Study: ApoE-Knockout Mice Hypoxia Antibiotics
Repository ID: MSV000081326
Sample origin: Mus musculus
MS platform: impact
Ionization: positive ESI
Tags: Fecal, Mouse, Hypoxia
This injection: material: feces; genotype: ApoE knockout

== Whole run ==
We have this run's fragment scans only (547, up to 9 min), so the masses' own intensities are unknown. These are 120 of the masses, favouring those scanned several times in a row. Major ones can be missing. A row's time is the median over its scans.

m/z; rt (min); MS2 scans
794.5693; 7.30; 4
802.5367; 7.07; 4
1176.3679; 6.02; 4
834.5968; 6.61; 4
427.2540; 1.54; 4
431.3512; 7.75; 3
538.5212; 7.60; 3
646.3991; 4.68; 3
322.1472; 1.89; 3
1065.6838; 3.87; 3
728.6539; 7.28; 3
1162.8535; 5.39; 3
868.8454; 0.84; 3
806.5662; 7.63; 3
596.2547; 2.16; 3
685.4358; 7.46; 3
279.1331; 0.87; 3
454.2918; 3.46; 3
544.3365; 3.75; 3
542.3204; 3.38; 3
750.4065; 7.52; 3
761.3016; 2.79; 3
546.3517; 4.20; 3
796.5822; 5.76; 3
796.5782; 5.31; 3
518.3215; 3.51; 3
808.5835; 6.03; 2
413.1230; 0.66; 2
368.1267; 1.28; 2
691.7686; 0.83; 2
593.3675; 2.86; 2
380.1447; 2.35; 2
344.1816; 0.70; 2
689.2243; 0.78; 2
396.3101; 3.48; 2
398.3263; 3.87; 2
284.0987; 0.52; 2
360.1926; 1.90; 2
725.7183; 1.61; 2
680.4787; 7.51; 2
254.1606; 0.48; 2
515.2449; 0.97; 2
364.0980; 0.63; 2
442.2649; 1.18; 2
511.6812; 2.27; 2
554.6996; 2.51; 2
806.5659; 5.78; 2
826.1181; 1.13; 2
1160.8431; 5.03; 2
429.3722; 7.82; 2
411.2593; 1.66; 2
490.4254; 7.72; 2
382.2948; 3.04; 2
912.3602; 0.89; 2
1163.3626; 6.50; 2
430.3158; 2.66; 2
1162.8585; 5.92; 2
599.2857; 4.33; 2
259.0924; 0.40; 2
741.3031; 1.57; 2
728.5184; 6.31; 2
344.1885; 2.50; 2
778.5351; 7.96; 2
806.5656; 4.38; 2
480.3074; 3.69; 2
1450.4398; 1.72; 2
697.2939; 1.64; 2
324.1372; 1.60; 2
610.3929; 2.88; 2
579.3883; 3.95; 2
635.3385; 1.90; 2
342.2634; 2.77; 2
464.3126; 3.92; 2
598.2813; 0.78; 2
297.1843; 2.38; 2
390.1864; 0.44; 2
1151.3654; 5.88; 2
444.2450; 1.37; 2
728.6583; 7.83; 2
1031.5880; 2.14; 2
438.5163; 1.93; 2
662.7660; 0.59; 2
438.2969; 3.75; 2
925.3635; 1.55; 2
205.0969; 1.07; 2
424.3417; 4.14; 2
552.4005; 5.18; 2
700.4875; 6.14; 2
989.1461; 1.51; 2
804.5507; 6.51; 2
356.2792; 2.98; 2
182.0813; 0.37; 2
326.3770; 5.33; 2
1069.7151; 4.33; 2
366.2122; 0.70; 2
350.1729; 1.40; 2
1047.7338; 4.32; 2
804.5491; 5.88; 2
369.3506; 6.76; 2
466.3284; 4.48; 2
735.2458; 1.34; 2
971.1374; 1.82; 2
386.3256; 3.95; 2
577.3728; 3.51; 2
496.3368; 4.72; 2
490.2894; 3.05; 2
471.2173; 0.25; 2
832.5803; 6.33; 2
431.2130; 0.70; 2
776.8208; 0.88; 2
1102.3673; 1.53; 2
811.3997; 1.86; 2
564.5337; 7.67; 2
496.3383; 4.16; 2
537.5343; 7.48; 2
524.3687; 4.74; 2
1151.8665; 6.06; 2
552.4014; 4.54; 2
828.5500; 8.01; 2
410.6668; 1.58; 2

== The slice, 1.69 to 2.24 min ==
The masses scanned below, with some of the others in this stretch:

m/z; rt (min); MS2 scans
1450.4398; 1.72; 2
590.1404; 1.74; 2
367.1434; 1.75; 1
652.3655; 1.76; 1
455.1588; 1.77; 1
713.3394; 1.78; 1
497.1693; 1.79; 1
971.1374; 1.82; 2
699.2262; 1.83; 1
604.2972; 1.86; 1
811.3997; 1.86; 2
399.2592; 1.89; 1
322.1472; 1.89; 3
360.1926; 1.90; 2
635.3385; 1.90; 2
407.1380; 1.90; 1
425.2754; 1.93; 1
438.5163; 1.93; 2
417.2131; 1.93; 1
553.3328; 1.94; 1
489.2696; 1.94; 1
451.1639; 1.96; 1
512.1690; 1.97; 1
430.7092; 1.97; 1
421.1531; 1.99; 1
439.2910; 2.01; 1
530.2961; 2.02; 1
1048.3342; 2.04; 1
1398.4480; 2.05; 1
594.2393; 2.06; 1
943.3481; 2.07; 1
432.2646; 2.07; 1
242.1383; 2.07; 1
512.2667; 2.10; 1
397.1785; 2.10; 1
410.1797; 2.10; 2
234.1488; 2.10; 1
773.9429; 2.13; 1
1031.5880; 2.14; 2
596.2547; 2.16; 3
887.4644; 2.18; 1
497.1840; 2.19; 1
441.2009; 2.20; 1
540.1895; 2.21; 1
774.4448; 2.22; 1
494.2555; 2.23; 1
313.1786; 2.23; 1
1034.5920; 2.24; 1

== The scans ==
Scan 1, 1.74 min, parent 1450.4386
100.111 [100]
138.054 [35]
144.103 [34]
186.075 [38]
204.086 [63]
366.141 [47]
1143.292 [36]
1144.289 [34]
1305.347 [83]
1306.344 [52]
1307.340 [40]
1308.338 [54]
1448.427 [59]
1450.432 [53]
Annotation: Fragments with one fitting formula: 100.111 C6H14N+. No confident formula. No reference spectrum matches.

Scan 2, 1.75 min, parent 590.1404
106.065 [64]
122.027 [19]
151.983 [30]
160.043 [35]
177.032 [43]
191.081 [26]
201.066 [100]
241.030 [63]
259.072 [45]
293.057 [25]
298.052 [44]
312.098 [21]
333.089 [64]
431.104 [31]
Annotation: Likely formula C22H31N5O8S3 ([M+H]+, ion C22H32N5O8S3+). Estimated probability 0.82.
Chance of each structure for C22H31N5O8S3 [M+H]+: CC1(C)SC(C(NC(=O)C(N)c2ccccc2)C(=O)NC(CSSCC(N)C(=O)O)C(=O)O)NC1C(=O)O (in silico) 0.21; not listed 0.79
Peaks: m/z 201.066 C11H9N2O2+; m/z 191.081 C10H11N2O2+; m/z 177.032 C5H9N2O3S+; m/z 160.043 C6H10NO2S+; m/z 122.027 C3H8NO2S+; m/z 106.065 C7H8N+

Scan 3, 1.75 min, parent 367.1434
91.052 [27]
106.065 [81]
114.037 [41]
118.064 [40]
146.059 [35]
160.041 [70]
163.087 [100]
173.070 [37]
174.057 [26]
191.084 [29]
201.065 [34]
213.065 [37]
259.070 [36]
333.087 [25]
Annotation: Best ion formula, uncertain: C16H23N4O4S+. Estimated probability 0.58.
Chance of each structure: Ampicillin, CC1(C)SC2C(NC(=O)C(N)c3ccccc3)C(=O)N2C1C(=O)O as [M+NH4]+ 0.22; CC1(C)SC(C(NC(=O)C(N)c2ccccc2)C(N)=O)NC1C(=O)O as [M+H]+ (in silico) 0.08; not listed 0.70
Peaks: m/z 259.070 C13H11N2O4+; m/z 174.057 C7H12NO2S+; m/z 173.070 C10H9N2O+; m/z 163.087 C9H11N2O+; m/z 146.059 C9H8NO+; m/z 118.064 C8H8N+; m/z 114.037 C5H8NS+; m/z 106.065 C7H8N+

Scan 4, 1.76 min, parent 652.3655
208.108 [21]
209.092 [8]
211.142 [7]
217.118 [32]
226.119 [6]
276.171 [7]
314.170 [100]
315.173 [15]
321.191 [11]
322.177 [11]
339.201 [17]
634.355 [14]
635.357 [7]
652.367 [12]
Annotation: Likely formula C30H49N7O9 ([M+H]+, ion C30H50N7O9+). Estimated probability 0.98.
Chance of each structure for C30H49N7O9 [M+H]+: CC(C)CC(NC(=O)C1CCCN1C(=O)C(N)CCC(N)=O)C(=O)N1CCCC1C(=O)N1CCCC1C(=O)NC(C(=O)O)C(C)O (in silico) 0.08; CCC(C)C(NC(=O)C1CCCN1C(=O)C(N)CCC(N)=O)C(=O)N1CCCC1C(=O)N1CCCC1C(=O)NC(C(=O)O)C(C)O (in silico) 0.04; not listed 0.88
Peaks: m/z 652.367 C30H50N7O9+ (precursor); m/z 634.355 C30H48N7O8+ (H2O lost); m/z 314.170 C14H24N3O5+; m/z 276.171 C15H22N3O2+; m/z 226.119 C10H16N3O3+; m/z 209.092 C10H13N2O3+; m/z 208.108 C10H14N3O2+

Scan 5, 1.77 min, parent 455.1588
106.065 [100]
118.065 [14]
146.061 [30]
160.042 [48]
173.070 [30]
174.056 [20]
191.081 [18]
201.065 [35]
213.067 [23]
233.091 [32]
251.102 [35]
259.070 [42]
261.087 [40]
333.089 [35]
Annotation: Likely formula C19H26N4O7S ([M+H]+, ion C19H27N4O7S+). Estimated probability 0.82.
Chance of each structure for C19H26N4O7S [M+H]+: CC1(C)SC(C(NC(=O)C(N)c2ccccc2)C(=O)NC(CO)C(=O)O)NC1C(=O)O (in silico) 0.15; not listed 0.85
Peaks: m/z 333.089 C16H17N2O4S+; m/z 251.102 C12H15N2O4+; m/z 233.091 C12H13N2O3+; m/z 191.081 C10H11N2O2+; m/z 173.070 C10H9N2O+; m/z 160.042 C6H10NO2S+; m/z 146.061 C9H8NO+; m/z 118.065 C8H8N+; m/z 106.065 C7H8N+

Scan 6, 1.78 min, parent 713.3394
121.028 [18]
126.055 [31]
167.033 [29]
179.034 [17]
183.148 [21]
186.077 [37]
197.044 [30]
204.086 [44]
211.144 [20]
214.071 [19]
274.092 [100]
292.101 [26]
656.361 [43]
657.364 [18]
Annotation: Fragments with one fitting formula: 126.055 C6H8NO2+. No confident formula. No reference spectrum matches.

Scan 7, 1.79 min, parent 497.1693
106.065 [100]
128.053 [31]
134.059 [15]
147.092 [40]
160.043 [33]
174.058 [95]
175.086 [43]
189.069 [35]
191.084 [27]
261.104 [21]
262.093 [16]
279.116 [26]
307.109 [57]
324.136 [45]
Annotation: Likely calcium adduct ion: CaC17H35N3O9S+. Estimated probability 0.57.

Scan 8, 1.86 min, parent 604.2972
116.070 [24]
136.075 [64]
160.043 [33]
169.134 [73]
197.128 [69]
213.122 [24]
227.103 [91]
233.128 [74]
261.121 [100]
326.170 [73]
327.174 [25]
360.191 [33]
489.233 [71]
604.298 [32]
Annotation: Likely beta-casochemotide-1, CC(C)C(NC(=O)C1CCCN1C(=O)C(N)Cc1ccc(O)cc1)C(=O)NC(CCC(=O)O)C(=O)N1CCCC1C(=O)O or a close isomer (C29H41N5O9, [M+H]+). Estimated probability 0.71. Class: Polypeptides.
Peaks: m/z 604.298 C29H42N5O9+ (precursor); m/z 489.233 C24H33N4O7+; m/z 360.191 C19H26N3O4+; m/z 326.170 C15H24N3O5+; m/z 233.128 C13H17N2O2+; m/z 227.103 C10H15N2O4+; m/z 213.122 C10H17N2O3+; m/z 197.128 C10H17N2O2+; m/z 169.134 C9H17N2O+; m/z 136.075 C8H10NO+; m/z 116.070 C5H10NO2+

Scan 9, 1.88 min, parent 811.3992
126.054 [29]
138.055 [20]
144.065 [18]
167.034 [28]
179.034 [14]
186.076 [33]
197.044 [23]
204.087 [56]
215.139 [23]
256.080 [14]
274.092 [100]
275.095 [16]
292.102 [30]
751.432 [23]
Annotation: Fragments with one fitting formula: 144.065 C6H10NO3+, 138.055 C7H8NO2+. No confident formula. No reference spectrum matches.

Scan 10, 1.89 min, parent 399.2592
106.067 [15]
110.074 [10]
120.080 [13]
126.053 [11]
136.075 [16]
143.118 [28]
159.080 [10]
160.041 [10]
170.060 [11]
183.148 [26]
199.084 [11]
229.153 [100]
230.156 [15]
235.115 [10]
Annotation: Likely formula C19H34N4O5 ([M+H]+, ion C19H35N4O5+).

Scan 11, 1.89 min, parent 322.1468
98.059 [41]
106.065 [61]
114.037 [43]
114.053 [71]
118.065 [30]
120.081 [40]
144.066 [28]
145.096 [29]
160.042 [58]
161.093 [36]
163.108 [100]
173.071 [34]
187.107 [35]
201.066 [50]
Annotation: Fragments with one fitting formula: 163.108 C6H15N2O3+, 144.066 C6H10NO3+, 120.081 C8H10N+, 118.065 C8H8N+, 106.065 C7H8N+. No confident formula. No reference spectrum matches.

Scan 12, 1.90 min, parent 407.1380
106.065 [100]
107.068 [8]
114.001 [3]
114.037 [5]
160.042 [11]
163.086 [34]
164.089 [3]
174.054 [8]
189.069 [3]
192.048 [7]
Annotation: Tentatively CNC(=O)NC(C(=O)NC1C(=O)N2C1SC(C)(C)C2C(=O)O)c1ccccc1 or a related isomer (C18H22N4O5S, [M+H]+). Estimated probability 0.52.
Peaks: m/z 192.048 C10H10NOS+; m/z 174.054 C10H8NO2+; m/z 163.086 C9H11N2O+; m/z 160.042 C6H10NO2S+; m/z 114.037 C5H8NS+; m/z 106.065 C7H8N+

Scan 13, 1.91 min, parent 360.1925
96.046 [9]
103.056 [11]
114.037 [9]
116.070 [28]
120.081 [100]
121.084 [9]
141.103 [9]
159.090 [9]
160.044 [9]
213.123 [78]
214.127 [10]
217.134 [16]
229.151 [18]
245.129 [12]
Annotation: Likely Phe-Pro-Pro, NC(Cc1ccccc1)C(=O)N1CCCC1C(=O)N1CCCC1C(=O)O or a close isomer (C19H25N3O4, [M+H]+). Estimated probability 0.72.
Peaks: m/z 245.129 C14H17N2O2+; m/z 217.134 C13H17N2O+; m/z 213.123 C10H17N2O3+; m/z 141.103 C7H13N2O+; m/z 120.081 C8H10N+; m/z 116.070 C5H10NO2+

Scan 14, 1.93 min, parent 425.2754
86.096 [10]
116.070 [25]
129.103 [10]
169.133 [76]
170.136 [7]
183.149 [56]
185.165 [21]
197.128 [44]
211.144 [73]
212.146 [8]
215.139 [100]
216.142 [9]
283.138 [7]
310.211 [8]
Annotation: Likely formula C21H36N4O5 ([M+H]+, ion C21H37N4O5+). Estimated probability 0.96.
Chance of each structure for C21H36N4O5 [M+H]+: CC(C)CC(N)C(=O)N1CCCC1C(=O)NC(C(=O)N1CCCC1C(=O)O)C(C)C (in silico) 0.14; CCC(C)C(N)C(=O)N1CCCC1C(=O)NC(C(=O)N1CCCC1C(=O)O)C(C)C (in silico) 0.04; not listed 0.82
Peaks: m/z 310.211 C16H28N3O3+; m/z 215.139 C10H19N2O3+; m/z 211.144 C11H19N2O2+; m/z 197.128 C10H17N2O2+; m/z 185.165 C10H21N2O+; m/z 183.149 C10H19N2O+; m/z 169.133 C9H17N2O+; m/z 129.103 C6H13N2O+; m/z 116.070 C5H10NO2+; m/z 86.096 C5H12N+

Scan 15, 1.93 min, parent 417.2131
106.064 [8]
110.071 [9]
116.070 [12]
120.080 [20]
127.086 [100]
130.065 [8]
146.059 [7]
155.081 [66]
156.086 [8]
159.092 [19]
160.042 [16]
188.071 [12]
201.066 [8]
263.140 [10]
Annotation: Likely formula C21H28N4O5 ([M+H]+, ion C21H29N4O5+). Estimated probability 0.77.
Chance of each structure for C21H28N4O5 [M+H]+: NCC(=O)N1CCCC1C(=O)NC(Cc1ccccc1)C(=O)N1CCCC1C(=O)O (in silico) 0.06; NC(Cc1ccccc1)C(=O)N1CCCC1C(=O)NCC(=O)N1CCCC1C(=O)O 0.05; NCC(=O)N1CCCC1C(=O)N1CCCC1C(=O)NC(Cc1ccccc1)C(=O)O (in silico) 0.03; CC=C(NC(=O)C(C)N)C(=O)NC(Cc1ccccc1)C(=O)N1CCCC1C(=O)O (in silico) 0.03; not listed 0.83
Peaks: m/z 263.140 C14H19N2O3+; m/z 201.066 C11H9N2O2+; m/z 188.071 C11H10NO2+; m/z 159.092 C10H11N2+; m/z 155.081 C7H11N2O2+; m/z 146.059 C9H8NO+; m/z 130.065 C9H8N+; m/z 127.086 C6H11N2O+; m/z 120.080 C8H10N+; m/z 116.070 C5H10NO2+; m/z 110.071 C5H8N3+; m/z 106.064 C7H8N+

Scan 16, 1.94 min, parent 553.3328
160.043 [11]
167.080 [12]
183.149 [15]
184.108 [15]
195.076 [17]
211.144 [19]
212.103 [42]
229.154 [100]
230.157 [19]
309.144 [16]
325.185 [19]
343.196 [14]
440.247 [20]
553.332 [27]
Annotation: Likely formula C26H44N6O7 ([M+H]+, ion C26H45N6O7+). Estimated probability 0.97.
Peaks: m/z 553.332 C26H45N6O7+ (precursor); m/z 343.196 C15H27N4O5+; m/z 325.185 C15H25N4O4+; m/z 309.144 C15H21N2O5+; m/z 229.154 C11H21N2O3+; m/z 212.103 C9H14N3O3+; m/z 211.144 C11H19N2O2+; m/z 195.076 C9H11N2O3+; m/z 184.108 C8H14N3O2+; m/z 183.149 C10H19N2O+; m/z 167.080 C6H9N5O+•

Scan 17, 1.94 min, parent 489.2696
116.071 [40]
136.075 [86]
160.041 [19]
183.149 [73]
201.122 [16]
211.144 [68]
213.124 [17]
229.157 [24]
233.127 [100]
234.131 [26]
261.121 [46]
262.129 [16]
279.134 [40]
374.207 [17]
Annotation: Composition C25H37N4O6+; not identified further. Estimated probability 1.00.
Peaks: m/z 374.207 C20H28N3O4+; m/z 279.134 C14H19N2O4+; m/z 262.129 C11H20NO6+; m/z 229.157 C14H19N3+•; m/z 213.124 C10H17N2O3+; m/z 211.144 C11H19N2O2+; m/z 183.149 C10H19N2O+; m/z 136.075 C8H10NO+; m/z 116.071 C5H10NO2+

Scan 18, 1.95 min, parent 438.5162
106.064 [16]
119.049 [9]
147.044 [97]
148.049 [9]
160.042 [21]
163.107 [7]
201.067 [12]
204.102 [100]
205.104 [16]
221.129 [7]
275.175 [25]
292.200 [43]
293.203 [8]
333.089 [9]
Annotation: No confident formula. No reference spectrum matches.

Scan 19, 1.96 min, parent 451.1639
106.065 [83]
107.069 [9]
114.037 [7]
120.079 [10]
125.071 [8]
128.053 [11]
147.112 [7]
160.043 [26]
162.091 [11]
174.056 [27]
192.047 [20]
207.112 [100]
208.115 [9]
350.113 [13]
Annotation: Tentatively CC(O)C(N)C(=O)NC(C(=O)NC1C(=O)N2C1SC(C)(C)C2C(=O)O)c1ccccc1 or a related isomer (C20H26N4O6S, [M+H]+). Estimated probability 0.52. Class: Peptidomimetics.
Peaks: m/z 350.113 C19H16N3O4+; m/z 207.112 C11H15N2O2+; m/z 192.047 C10H10NOS+; m/z 174.056 C10H8NO2+; m/z 162.091 C10H12NO+; m/z 160.043 C6H10NO2S+; m/z 128.053 C6H10NS+; m/z 125.071 C6H9N2O+; m/z 114.037 C5H8NS+; m/z 106.065 C7H8N+

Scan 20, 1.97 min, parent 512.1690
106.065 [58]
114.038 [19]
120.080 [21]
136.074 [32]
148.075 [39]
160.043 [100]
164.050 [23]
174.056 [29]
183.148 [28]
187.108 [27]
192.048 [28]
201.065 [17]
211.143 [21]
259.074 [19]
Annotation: Fragments with one fitting formula: 120.080 C8H10N+, 106.065 C7H8N+. No confident formula. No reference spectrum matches.

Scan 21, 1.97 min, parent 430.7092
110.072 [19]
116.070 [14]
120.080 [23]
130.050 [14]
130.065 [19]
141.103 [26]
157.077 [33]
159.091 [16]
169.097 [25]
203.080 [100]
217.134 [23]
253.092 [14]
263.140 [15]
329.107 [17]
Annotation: Fragments with one fitting formula: 159.091 C10H11N2+, 141.103 C7H13N2O+, 130.065 C9H8N+, 130.050 C5H8NO3+, 120.080 C8H10N+, 116.070 C5H10NO2+. No confident formula. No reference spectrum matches.

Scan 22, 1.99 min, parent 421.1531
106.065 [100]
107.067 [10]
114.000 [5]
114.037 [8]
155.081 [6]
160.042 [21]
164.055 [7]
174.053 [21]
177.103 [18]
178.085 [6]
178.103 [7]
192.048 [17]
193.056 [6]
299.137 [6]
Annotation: Tentatively CC(N)C(=O)NC(C(=O)NC1C(=O)N2C1SC(C)(C)C2C(=O)O)c1ccccc1 or a related isomer (C19H24N4O5S, [M+H]+). Estimated probability 0.58.
Peaks: m/z 193.056 C4H9N4O5+; m/z 192.048 C10H10NOS+; m/z 177.103 C10H13N2O+; m/z 164.055 C5H10NO5+; m/z 160.042 C6H10NO2S+; m/z 155.081 C7H11N2O2+; m/z 114.037 C5H8NS+; m/z 106.065 C7H8N+

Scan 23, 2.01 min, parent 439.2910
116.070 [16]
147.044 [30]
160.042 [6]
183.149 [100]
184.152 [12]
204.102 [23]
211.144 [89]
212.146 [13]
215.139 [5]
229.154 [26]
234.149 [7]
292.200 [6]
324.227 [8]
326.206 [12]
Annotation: Likely formula C22H38N4O5 ([M+H]+, ion C22H39N4O5+). Estimated probability 0.99.
Chance of each structure for C22H38N4O5 [M+H]+: CCC(C)C(N)C(=O)N1CCCC1C(=O)NC(CC(C)C)C(=O)N1CCCC1C(=O)O (in silico) 0.04; CC(C)CC(N)C(=O)N1CCCC1C(=O)NC(CC(C)C)C(=O)N1CCCC1C(=O)O (in silico) 0.04; CCC(C)C(N)C(=O)N1CCCC1C(=O)NC(C(=O)N1CCCC1C(=O)O)C(C)CC (in silico) 0.03; not listed 0.89
Peaks: m/z 326.206 C16H28N3O4+; m/z 324.227 C17H30N3O3+; m/z 234.149 C14H20NO2+; m/z 229.154 C11H21N2O3+; m/z 215.139 C10H19N2O3+; m/z 211.144 C11H19N2O2+; m/z 204.102 C12H14NO2+; m/z 183.149 C10H19N2O+; m/z 147.044 C9H7O2+; m/z 116.070 C5H10NO2+

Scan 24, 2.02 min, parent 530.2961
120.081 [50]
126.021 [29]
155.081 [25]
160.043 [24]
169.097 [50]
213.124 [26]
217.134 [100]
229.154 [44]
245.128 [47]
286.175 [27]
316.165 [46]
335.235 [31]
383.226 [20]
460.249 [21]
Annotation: Likely formula C27H39N5O6 ([M+H]+, ion C27H40N5O6+). Estimated probability 0.74.
Peaks: m/z 460.249 C27H32N4O3+•; m/z 335.235 C22H29N3+•; m/z 316.165 C17H22N3O3+; m/z 286.175 C13H24N3O4+; m/z 245.128 C14H17N2O2+; m/z 229.154 C11H21N2O3+; m/z 217.134 C13H17N2O+; m/z 213.124 C10H17N2O3+; m/z 169.097 C8H13N2O2+; m/z 155.081 C7H11N2O2+; m/z 120.081 C8H10N+

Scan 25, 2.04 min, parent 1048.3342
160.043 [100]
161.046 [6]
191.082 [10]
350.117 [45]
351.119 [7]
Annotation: Tentatively CC1(C)SC(C(NC(=O)C(N)c2ccccc2)C(=O)NC(C(=O)NC(C(=O)NC(C(=O)NC2C(=O)N3C2SC(C)(C)C3C(=O)O)c2ccccc2)C2NC(C(=O)O)C(C)(C)S2)c2ccccc2)NC1C(=O)O or a related isomer (C48H57N9O12S3, [M+H]+). Estimated probability 0.70.
Peaks: m/z 160.043 C6H10NO2S+

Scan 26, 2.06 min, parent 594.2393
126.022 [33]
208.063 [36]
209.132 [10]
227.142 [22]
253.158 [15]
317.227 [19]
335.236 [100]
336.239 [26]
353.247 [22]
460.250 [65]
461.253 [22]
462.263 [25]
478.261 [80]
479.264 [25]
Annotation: Likely formula C26H43NO10S2 ([M+H]+, ion C26H44NO10S2+). Estimated probability 0.84.
Peaks: m/z 460.250 C23H40O7S+•; m/z 353.247 C24H33O2+; m/z 335.236 C24H31O+; m/z 317.227 C24H29+; m/z 253.158 C18H21O+; m/z 227.142 C16H19O+; m/z 209.132 C16H17+; m/z 208.063 C7H14NO4S+; m/z 126.022 C2H8NO3S+

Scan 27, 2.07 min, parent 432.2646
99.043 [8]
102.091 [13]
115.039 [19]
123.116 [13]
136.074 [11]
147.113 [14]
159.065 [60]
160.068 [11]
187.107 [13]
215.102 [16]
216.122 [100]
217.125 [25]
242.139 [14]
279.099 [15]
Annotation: Fragments with one fitting formula: 123.116 C9H15+, 115.039 C5H7O3+. No confident formula. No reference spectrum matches.

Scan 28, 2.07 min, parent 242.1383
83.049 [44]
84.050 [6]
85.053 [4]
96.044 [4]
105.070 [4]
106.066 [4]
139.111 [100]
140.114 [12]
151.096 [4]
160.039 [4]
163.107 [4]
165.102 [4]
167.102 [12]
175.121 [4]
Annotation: Best ion formula, uncertain: C12H20NO4+. Estimated probability 0.59.
Peaks: m/z 139.111 C9H15O+; m/z 83.049 C5H7O+

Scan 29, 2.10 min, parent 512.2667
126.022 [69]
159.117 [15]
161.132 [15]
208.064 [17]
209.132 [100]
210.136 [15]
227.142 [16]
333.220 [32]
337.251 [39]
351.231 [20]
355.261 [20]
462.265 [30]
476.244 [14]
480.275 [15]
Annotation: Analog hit: taurohyocholic acid | CC(CCC(=O)NCCS(=O)(=O)O)C1CCC2C3C(O)C(O)C4CC(O)CCC4(C)C3CCC12C | [M+H-H2O]+ | delta +13.9793 | +O -H2. That gives C26H42NO7S+. The link is tentative.
Peaks: m/z 476.244 C26H38NO5S+ (2 H2O lost); m/z 355.261 C24H35O2+; m/z 351.231 C24H31O2+; m/z 337.251 C24H33O+; m/z 333.220 C24H29O+; m/z 227.142 C16H19O+; m/z 209.132 C16H17+; m/z 208.064 C7H14NO4S+; m/z 161.132 C12H17+; m/z 159.117 C12H15+; m/z 126.022 C2H8NO3S+

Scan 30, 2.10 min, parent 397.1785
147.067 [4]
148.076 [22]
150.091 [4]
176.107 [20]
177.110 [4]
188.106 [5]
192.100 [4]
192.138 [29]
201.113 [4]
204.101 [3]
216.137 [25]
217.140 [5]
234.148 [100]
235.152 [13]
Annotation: Best ion formula, uncertain: C19H29N2O5S+. Estimated probability 0.56.
Peaks: m/z 234.148 C14H20NO2+; m/z 201.113 C10H17O4+; m/z 192.138 C12H18NO+; m/z 176.107 C11H14NO+; m/z 150.091 C9H12NO+; m/z 148.076 C9H10NO+

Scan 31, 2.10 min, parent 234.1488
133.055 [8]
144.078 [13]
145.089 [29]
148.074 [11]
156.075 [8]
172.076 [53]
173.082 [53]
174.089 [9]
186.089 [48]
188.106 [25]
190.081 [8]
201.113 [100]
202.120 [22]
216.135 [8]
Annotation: Composition C14H20NO2+; not identified further. A better scan would help confirm this.

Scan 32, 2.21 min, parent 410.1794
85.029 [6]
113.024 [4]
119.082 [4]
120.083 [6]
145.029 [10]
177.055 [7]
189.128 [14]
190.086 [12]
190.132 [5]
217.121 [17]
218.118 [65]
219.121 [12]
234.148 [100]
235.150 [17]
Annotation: Best ion formula, uncertain: C20H28NO8+. A better scan would help confirm this. Estimated probability 0.76.
Peaks: m/z 234.148 C14H20NO2+; m/z 218.118 C13H16NO2+; m/z 217.121 C14H17O2+; m/z 190.086 C11H12NO2+; m/z 189.128 C13H17O+; m/z 177.055 C10H9O3+; m/z 145.029 C9H5O2+; m/z 113.024 C5H5O3+; m/z 85.029 C4H5O2+

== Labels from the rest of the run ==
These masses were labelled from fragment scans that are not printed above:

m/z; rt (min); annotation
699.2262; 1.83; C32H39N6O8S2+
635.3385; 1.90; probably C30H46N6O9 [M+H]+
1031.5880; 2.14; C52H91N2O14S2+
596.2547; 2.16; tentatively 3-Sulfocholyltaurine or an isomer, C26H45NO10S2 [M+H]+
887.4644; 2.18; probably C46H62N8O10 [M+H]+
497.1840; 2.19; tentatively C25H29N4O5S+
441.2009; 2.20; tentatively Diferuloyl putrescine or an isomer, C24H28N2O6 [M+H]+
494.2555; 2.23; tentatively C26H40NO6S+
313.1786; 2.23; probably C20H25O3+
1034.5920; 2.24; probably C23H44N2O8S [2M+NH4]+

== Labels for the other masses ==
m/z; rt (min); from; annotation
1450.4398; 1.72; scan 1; unknown
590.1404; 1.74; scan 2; probably C22H31N5O8S3 [M+H]+
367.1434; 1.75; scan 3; tentatively C16H23N4O4S+
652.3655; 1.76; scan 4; probably C30H49N7O9 [M+H]+
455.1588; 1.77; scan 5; probably C19H26N4O7S [M+H]+
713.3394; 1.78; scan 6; unknown
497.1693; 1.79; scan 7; probably a calcium adduct ion
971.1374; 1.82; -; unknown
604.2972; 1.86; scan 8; likely beta-casochemotide-1 or an isomer, C29H41N5O9 [M+H]+
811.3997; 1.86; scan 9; unknown
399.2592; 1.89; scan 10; probably C19H34N4O5 [M+H]+
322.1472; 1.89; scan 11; unknown
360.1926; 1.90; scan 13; likely Phe-Pro-Pro or an isomer, C19H25N3O4 [M+H]+
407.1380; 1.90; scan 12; tentatively CNC(=O)NC(C(=O)NC1C(=O)N2C1SC(C)(C)C2C(=O)O)c1ccccc1 or an isomer, C18H22N4O5S [M+H]+
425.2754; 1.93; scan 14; probably C21H36N4O5 [M+H]+
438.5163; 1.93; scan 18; unknown
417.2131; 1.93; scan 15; probably C21H28N4O5 [M+H]+
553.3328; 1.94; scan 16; probably C26H44N6O7 [M+H]+
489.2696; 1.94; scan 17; C25H37N4O6+
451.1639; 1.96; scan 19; tentatively CC(O)C(N)C(=O)NC(C(=O)NC1C(=O)N2C1SC(C)(C)C2C(=O)O)c1ccccc1 or an isomer, C20H26N4O6S [M+H]+
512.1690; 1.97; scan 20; unknown
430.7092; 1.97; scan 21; unknown
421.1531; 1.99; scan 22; tentatively CC(N)C(=O)NC(C(=O)NC1C(=O)N2C1SC(C)(C)C2C(=O)O)c1ccccc1 or an isomer, C19H24N4O5S [M+H]+
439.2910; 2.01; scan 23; probably C22H38N4O5 [M+H]+
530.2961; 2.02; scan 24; probably C27H39N5O6 [M+H]+
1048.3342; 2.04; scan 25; tentatively CC1(C)SC(C(NC(=O)C(N)c2ccccc2)C(=O)NC(C(=O)NC(C(=O)NC(C(=O)NC2C(=O)N3C2SC(C)(C)C3C(=O)O)c2ccccc2)C2NC(C(=O)O)C(C)(C)S2)c2ccccc2)NC1C(=O)O or an isomer, C48H57N9O12S3 [M+H]+
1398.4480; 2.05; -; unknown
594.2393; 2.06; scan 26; probably C26H43NO10S2 [M+H]+
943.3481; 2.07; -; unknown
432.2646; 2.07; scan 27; unknown
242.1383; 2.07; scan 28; tentatively C12H20NO4+
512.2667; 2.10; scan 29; C26H42NO7S+
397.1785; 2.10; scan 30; tentatively C19H29N2O5S+
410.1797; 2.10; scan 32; tentatively C20H28NO8+
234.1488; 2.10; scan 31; probably C14H20NO2+
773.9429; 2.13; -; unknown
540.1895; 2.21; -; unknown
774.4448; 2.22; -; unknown